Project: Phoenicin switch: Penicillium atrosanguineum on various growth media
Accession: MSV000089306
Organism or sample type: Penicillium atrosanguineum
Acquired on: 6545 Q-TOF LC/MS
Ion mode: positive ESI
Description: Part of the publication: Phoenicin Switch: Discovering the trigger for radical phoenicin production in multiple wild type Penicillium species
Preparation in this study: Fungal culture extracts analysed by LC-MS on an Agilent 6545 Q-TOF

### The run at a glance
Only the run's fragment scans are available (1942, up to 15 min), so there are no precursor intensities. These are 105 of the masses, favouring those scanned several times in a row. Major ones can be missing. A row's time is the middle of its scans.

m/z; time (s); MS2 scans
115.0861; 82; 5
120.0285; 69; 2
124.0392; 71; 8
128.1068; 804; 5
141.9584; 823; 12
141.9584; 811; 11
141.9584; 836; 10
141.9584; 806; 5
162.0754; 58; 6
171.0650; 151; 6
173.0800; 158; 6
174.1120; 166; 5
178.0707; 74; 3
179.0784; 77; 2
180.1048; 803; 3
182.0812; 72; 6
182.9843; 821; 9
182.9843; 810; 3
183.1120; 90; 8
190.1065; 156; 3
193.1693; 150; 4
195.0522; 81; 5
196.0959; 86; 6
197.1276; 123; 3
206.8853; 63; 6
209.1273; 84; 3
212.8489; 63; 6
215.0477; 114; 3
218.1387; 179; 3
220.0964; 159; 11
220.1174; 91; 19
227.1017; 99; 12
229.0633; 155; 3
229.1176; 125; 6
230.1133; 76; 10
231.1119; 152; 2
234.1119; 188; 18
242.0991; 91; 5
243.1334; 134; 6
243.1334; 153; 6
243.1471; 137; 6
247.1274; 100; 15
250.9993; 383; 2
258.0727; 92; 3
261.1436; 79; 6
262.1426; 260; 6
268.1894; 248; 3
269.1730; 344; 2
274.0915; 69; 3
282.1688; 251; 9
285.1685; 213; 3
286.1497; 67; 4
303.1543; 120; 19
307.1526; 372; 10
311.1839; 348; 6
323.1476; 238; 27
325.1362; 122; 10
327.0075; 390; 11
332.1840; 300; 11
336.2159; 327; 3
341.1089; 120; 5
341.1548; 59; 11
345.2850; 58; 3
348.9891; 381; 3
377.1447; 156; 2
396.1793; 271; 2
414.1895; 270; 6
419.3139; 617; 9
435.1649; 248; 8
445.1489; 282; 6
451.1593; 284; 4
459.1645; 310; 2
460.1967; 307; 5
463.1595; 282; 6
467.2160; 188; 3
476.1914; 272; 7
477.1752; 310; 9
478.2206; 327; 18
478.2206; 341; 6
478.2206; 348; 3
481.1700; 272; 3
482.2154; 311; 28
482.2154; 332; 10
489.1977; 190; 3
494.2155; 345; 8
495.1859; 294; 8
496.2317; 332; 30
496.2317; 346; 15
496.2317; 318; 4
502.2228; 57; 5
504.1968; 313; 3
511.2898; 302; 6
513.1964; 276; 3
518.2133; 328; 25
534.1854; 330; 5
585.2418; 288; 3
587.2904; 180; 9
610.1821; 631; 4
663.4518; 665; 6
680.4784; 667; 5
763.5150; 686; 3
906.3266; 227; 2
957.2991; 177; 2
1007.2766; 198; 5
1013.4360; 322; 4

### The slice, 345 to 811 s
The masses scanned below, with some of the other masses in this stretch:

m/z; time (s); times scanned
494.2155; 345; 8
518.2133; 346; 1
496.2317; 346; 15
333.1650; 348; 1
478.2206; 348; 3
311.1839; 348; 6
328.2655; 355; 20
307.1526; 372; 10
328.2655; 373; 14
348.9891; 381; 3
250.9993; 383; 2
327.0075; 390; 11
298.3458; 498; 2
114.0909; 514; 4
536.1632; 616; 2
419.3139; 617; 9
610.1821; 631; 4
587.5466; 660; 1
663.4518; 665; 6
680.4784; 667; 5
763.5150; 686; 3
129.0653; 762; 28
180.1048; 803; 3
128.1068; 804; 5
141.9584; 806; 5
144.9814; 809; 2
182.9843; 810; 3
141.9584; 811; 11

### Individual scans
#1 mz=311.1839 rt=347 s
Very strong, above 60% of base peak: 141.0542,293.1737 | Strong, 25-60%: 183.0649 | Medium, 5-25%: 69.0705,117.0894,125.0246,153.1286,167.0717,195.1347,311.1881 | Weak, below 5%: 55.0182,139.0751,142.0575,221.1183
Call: Likely formula C17H26O5 ([M+H]+, ion C17H27O5+). Class: Fatty Acyls.
Annotated peaks: 311.1881: C17H27O5+ precursor | 293.1737: C17H25O4+ (H2O lost) | 183.0649: C9H11O4+ | 141.0542: C7H9O3+ | 69.0705: C5H9+
Ranked candidates for C17H26O5 [M+H]+: CC(=CC(C)CCO)CCC(O)Cc1cc(O)c(C)c(=O)o1 0.08 | Sclerketide D, CC(=CC(C)C(C)O)CCC(O)Cc1cc(O)c(C)c(=O)o1 0.06 | CCCCCCCC(O)CC(=O)Cc1cc(OC)cc(=O)o1 (in silico) 0.05 | none of these 0.81

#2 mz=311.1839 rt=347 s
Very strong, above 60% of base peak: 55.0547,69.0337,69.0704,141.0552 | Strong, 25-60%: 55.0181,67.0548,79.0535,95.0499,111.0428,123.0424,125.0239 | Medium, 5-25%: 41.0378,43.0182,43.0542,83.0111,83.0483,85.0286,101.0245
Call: Likely formula C17H26O5 ([M+H]+, ion C17H27O5+).
Annotated peaks: 141.0552: C7H9O3+ | 125.0239: C6H5O3+ | 95.0499: C6H7O+ | 85.0286: C4H5O2+ | 83.0483: C5H7O+ | 79.0535: C6H7+ | 69.0704: C5H9+ | 69.0337: C4H5O+ | 67.0548: C5H7+ | 55.0547: C4H7+ | 55.0181: C3H3O+ | 43.0542: C3H7+ | 43.0182: C2H3O+ | 41.0378: C3H5+

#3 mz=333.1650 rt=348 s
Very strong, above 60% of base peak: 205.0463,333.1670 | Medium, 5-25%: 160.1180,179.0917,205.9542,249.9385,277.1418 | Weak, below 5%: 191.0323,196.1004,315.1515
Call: Comes out with scan 1, and together they fit one molecule, C17H26O5, as [M+H]+ there and [M+Na]+ here. So this ion is probably C17H26NaO5+.
Annotated peaks: 333.1670: C17H26NaO5+ precursor | 277.1418: C14H22NaO4+ (C3H4O lost) | 205.0463: C9H10NaO4+ | 179.0917: C7H15O5+

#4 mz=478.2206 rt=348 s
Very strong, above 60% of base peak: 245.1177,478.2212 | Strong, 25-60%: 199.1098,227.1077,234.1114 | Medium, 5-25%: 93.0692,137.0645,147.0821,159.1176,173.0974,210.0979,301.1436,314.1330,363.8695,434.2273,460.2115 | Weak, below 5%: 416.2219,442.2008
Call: Best ion formula, uncertain: C28H32NO6+. A better scan would help confirm this.
Annotated peaks: 478.2212: C28H32NO6+ precursor | 460.2115: C28H30NO5+ (H2O lost) | 442.2008: C28H28NO4+ (2 H2O lost) | 301.1436: C18H21O4+ | 245.1177: C15H17O3+ | 234.1114: C13H16NO3+ | 210.0979: C7H16NO6+ | 159.1176: C12H15+ | 93.0692: C7H9+

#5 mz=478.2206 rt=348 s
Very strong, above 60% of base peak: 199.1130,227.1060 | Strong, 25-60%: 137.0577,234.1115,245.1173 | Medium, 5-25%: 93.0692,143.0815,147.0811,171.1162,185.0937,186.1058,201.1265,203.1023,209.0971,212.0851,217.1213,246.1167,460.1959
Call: Likely formula C28H31NO6 ([M+H]+, ion C28H32NO6+). A better scan would help confirm this.
Annotated peaks: 245.1173: C15H17O3+ | 234.1115: C13H16NO3+ | 227.1060: C15H15O2+ | 217.1213: C14H17O2+ | 201.1265: C14H17O+ | 171.1162: C13H15+ | 147.0811: C10H11O+ | 93.0692: C7H9+

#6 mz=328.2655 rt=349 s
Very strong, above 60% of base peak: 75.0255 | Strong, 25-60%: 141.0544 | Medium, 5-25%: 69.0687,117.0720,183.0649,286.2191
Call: Mass differences fit C3H6 to 286.2191. Formula: undetermined. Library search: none.

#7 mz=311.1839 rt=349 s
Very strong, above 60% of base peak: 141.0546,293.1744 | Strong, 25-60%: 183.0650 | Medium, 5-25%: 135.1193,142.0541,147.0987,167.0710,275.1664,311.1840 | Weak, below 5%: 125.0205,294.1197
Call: Likely formula C17H26O5 ([M+H]+, ion C17H27O5+). Class: Fatty Acyls.
Annotated peaks: 311.1840: C17H27O5+ precursor | 293.1744: C17H25O4+ (H2O lost) | 183.0650: C9H11O4+ | 167.0710: C9H11O3+ | 141.0546: C7H9O3+
Ranked candidates for C17H26O5 [M+H]+: CC(=CC(C)CCO)CCC(O)Cc1cc(O)c(C)c(=O)o1 0.08 | Sclerketide D, CC(=CC(C)C(C)O)CCC(O)Cc1cc(O)c(C)c(=O)o1 0.06 | CCCCCCCC(O)CC(=O)Cc1cc(OC)cc(=O)o1 (in silico) 0.05 | none of these 0.81

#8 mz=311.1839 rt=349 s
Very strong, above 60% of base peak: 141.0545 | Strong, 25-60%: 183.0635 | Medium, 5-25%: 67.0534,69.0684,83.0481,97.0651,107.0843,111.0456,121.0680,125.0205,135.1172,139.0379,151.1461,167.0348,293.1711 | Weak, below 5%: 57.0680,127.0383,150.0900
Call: Best ion formula, uncertain: C17H27O5+. A better scan would help confirm this.
Annotated peaks: 141.0545: C7H9O3+ | 139.0379: C7H7O3+ | 135.1172: C10H15+ | 127.0383: C6H7O3+ | 97.0651: C6H9O+ | 83.0481: C5H7O+ | 67.0534: C5H7+

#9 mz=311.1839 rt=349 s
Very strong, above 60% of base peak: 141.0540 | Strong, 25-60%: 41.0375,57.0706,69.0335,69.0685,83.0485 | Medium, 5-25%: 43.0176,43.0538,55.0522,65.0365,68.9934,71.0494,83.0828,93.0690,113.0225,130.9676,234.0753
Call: Best ion formula, uncertain: C17H27O5+.
Annotated peaks: 141.0540: C7H9O3+ | 113.0225: C5H5O3+ | 93.0690: C7H9+ | 83.0485: C5H7O+ | 71.0494: C4H7O+ | 69.0335: C4H5O+ | 57.0706: C4H9+ | 43.0538: C3H7+ | 43.0176: C2H3O+

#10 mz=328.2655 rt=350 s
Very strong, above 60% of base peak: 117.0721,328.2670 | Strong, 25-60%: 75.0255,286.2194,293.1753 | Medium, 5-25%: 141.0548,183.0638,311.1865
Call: Mass differences fit C3H6 to 286.2194. Formula: undetermined. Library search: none.

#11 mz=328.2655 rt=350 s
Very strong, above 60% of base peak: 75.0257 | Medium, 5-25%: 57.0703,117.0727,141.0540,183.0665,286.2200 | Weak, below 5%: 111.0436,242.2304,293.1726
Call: Mass differences fit C3H6 to 286.2200. Low-mass fragments fit 57.0703 C4H9+. Formula: undetermined. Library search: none.

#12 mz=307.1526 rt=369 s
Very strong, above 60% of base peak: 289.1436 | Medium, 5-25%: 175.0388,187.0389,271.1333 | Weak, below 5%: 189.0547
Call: Likely formula C17H22O5 ([M+H]+, ion C17H23O5+).
Annotated peaks: 289.1436: C17H21O4+ (H2O lost) | 271.1333: C17H19O3+ (2 H2O lost) | 189.0547: C11H9O3+ | 175.0388: C10H7O3+

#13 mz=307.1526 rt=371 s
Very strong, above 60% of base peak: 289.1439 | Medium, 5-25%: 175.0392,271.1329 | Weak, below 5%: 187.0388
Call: Likely formula C17H22O5 ([M+H]+, ion C17H23O5+).
Annotated peaks: 289.1439: C17H21O4+ (H2O lost) | 271.1329: C17H19O3+ (2 H2O lost) | 175.0392: C10H7O3+

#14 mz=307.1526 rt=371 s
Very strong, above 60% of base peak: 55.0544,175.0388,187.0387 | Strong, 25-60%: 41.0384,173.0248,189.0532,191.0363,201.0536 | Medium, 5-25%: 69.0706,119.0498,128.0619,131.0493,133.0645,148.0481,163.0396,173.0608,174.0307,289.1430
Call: Likely formula C17H22O5 ([M+H]+, ion C17H23O5+).
Annotated peaks: 289.1430: C17H21O4+ (H2O lost) | 175.0388: C10H7O3+ | 163.0396: C9H7O3+ | 133.0645: C9H9O+ | 131.0493: C9H7O+ | 128.0619: C10H8+• | 119.0498: C8H7O+ | 69.0706: C5H9+ | 55.0544: C4H7+ | 41.0384: C3H5+
Ranked candidates for C17H22O5 [M+H]+: CCCCCCCC1CC2=CC(=O)C(C(=O)O)=C(O)C2=CO1 0.15 | none of these 0.85

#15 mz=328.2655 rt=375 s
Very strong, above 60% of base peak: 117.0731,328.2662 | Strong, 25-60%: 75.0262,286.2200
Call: Formula C19H37NOS ([M+H]+), rings plus double bonds: 2. No structure assigned.
Annotated peaks: 328.2662: C19H38NOS+ precursor | 286.2200: C16H32NOS+ (C3H6 lost) | 117.0731: C6H13S+ | 75.0262: C3H7S+

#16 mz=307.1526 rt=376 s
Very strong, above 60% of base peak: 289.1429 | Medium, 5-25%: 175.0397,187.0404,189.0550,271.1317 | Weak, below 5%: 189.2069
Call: Likely formula C17H22O5 ([M+H]+, ion C17H23O5+).
Annotated peaks: 289.1429: C17H21O4+ (H2O lost) | 189.0550: C11H9O3+ | 175.0397: C10H7O3+

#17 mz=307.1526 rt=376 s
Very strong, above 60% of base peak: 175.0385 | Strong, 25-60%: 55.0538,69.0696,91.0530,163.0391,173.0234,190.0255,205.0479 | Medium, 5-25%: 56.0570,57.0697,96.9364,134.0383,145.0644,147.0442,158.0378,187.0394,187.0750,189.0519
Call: Composition C17H23O5+; not identified further.
Annotated peaks: 190.0255: C10H6O4+• | 187.0750: C12H11O2+ | 175.0385: C10H7O3+ | 163.0391: C9H7O3+ | 147.0442: C9H7O2+ | 145.0644: C10H9O+ | 69.0696: C5H9+ | 57.0697: C4H9+ | 55.0538: C4H7+

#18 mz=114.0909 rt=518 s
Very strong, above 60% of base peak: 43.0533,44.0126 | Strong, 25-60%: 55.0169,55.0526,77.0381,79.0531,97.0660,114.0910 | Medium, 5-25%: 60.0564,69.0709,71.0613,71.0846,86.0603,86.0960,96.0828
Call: [M+H]+ of C6H11NO, probably Caprolactam, OC1=NCCCCC1. Class: Lactams. A better scan would help confirm this.
Annotated peaks: 114.0910: C6H12NO+ precursor | 86.0960: C5H12N+ (CO lost) | 86.0603: C4H8NO+ (C2H4 lost) | 71.0846: C5H11+ (HNCO lost) | 55.0169: C3H3O+ (C3H9N lost) | 44.0126: CH2NO+ (C5H10 lost) | 43.0533: C3H7+ (C3H5NO lost)
Ranked candidates for C6H11NO [M+H]+: Caprolactam, OC1=NCCCCC1 0.75 | none of these 0.25

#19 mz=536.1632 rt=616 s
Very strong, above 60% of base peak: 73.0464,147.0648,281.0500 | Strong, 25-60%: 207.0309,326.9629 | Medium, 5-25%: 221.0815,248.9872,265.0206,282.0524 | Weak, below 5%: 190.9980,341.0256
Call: Reads as siloxane background ion.

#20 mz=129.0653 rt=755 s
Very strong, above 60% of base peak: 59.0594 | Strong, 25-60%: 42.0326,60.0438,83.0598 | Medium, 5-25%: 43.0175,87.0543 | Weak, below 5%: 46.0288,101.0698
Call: Best ion formula, uncertain: C5H9N2O2+. The call may need more than this one scan.
Annotated peaks: 87.0543: C3H7N2O+ (C2H2O lost) | 83.0598: C4H7N2+ (CH2O2 lost) | 60.0438: C2H6NO+ (C3H3NO lost) | 59.0594: C2H7N2+ (C3H2O2 lost) | 43.0175: C2H3O+ (C3H6N2O lost)

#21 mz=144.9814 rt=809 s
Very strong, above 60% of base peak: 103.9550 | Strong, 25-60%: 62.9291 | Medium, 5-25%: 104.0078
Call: Reads as inorganic or metal-containing ion.

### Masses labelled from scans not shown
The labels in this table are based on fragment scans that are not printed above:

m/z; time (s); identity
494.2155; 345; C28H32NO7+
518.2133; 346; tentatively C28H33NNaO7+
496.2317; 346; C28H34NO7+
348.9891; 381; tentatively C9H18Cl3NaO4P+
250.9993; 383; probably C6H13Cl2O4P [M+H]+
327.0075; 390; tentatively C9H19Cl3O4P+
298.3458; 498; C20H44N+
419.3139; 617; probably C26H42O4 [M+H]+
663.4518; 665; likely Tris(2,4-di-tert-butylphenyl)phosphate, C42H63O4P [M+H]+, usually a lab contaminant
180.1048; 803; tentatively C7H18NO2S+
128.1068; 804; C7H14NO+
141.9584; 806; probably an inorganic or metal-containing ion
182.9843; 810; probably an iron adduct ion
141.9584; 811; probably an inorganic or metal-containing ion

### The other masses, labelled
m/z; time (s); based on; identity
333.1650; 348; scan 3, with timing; probably [M+Na]+ of the molecule that gives 311.1839 (C17H26O5)
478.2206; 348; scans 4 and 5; probably C28H31NO6 [M+H]+
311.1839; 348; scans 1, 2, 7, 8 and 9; probably C17H26O5 [M+H]+
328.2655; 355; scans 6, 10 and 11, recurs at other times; no label (perhaps background, or a peak's tail)
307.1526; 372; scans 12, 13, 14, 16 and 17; probably C17H22O5 [M+H]+
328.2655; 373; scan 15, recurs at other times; probably C19H37NOS [M+H]+ (perhaps background, or a peak's tail)
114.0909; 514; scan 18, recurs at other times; likely Caprolactam, C6H11NO [M+H]+, usually a lab contaminant (perhaps background, or a peak's tail)
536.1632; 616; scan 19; probably a siloxane background ion
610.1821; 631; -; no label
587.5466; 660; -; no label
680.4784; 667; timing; probably [M+NH4]+ of the molecule that gives 663.4518 (likely Tris(2,4-di-tert-butylphenyl)phosphate), usually a lab contaminant
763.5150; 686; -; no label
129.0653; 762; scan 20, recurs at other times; tentatively C5H9N2O2+ (perhaps background, or a peak's tail)
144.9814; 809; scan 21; probably an inorganic or metal-containing ion

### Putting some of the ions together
- At 348 s, 2 masses probably come from one molecule, C17H26O5: 311.1839 [M+H]+ and 333.1650 [M+Na]+.
- At 665 s, 2 masses probably come from one molecule, likely Tris(2,4-di-tert-butylphenyl)phosphate (C42H63O4P), usually a lab contaminant: 663.4518 [M+H]+ and 680.4784 [M+NH4]+.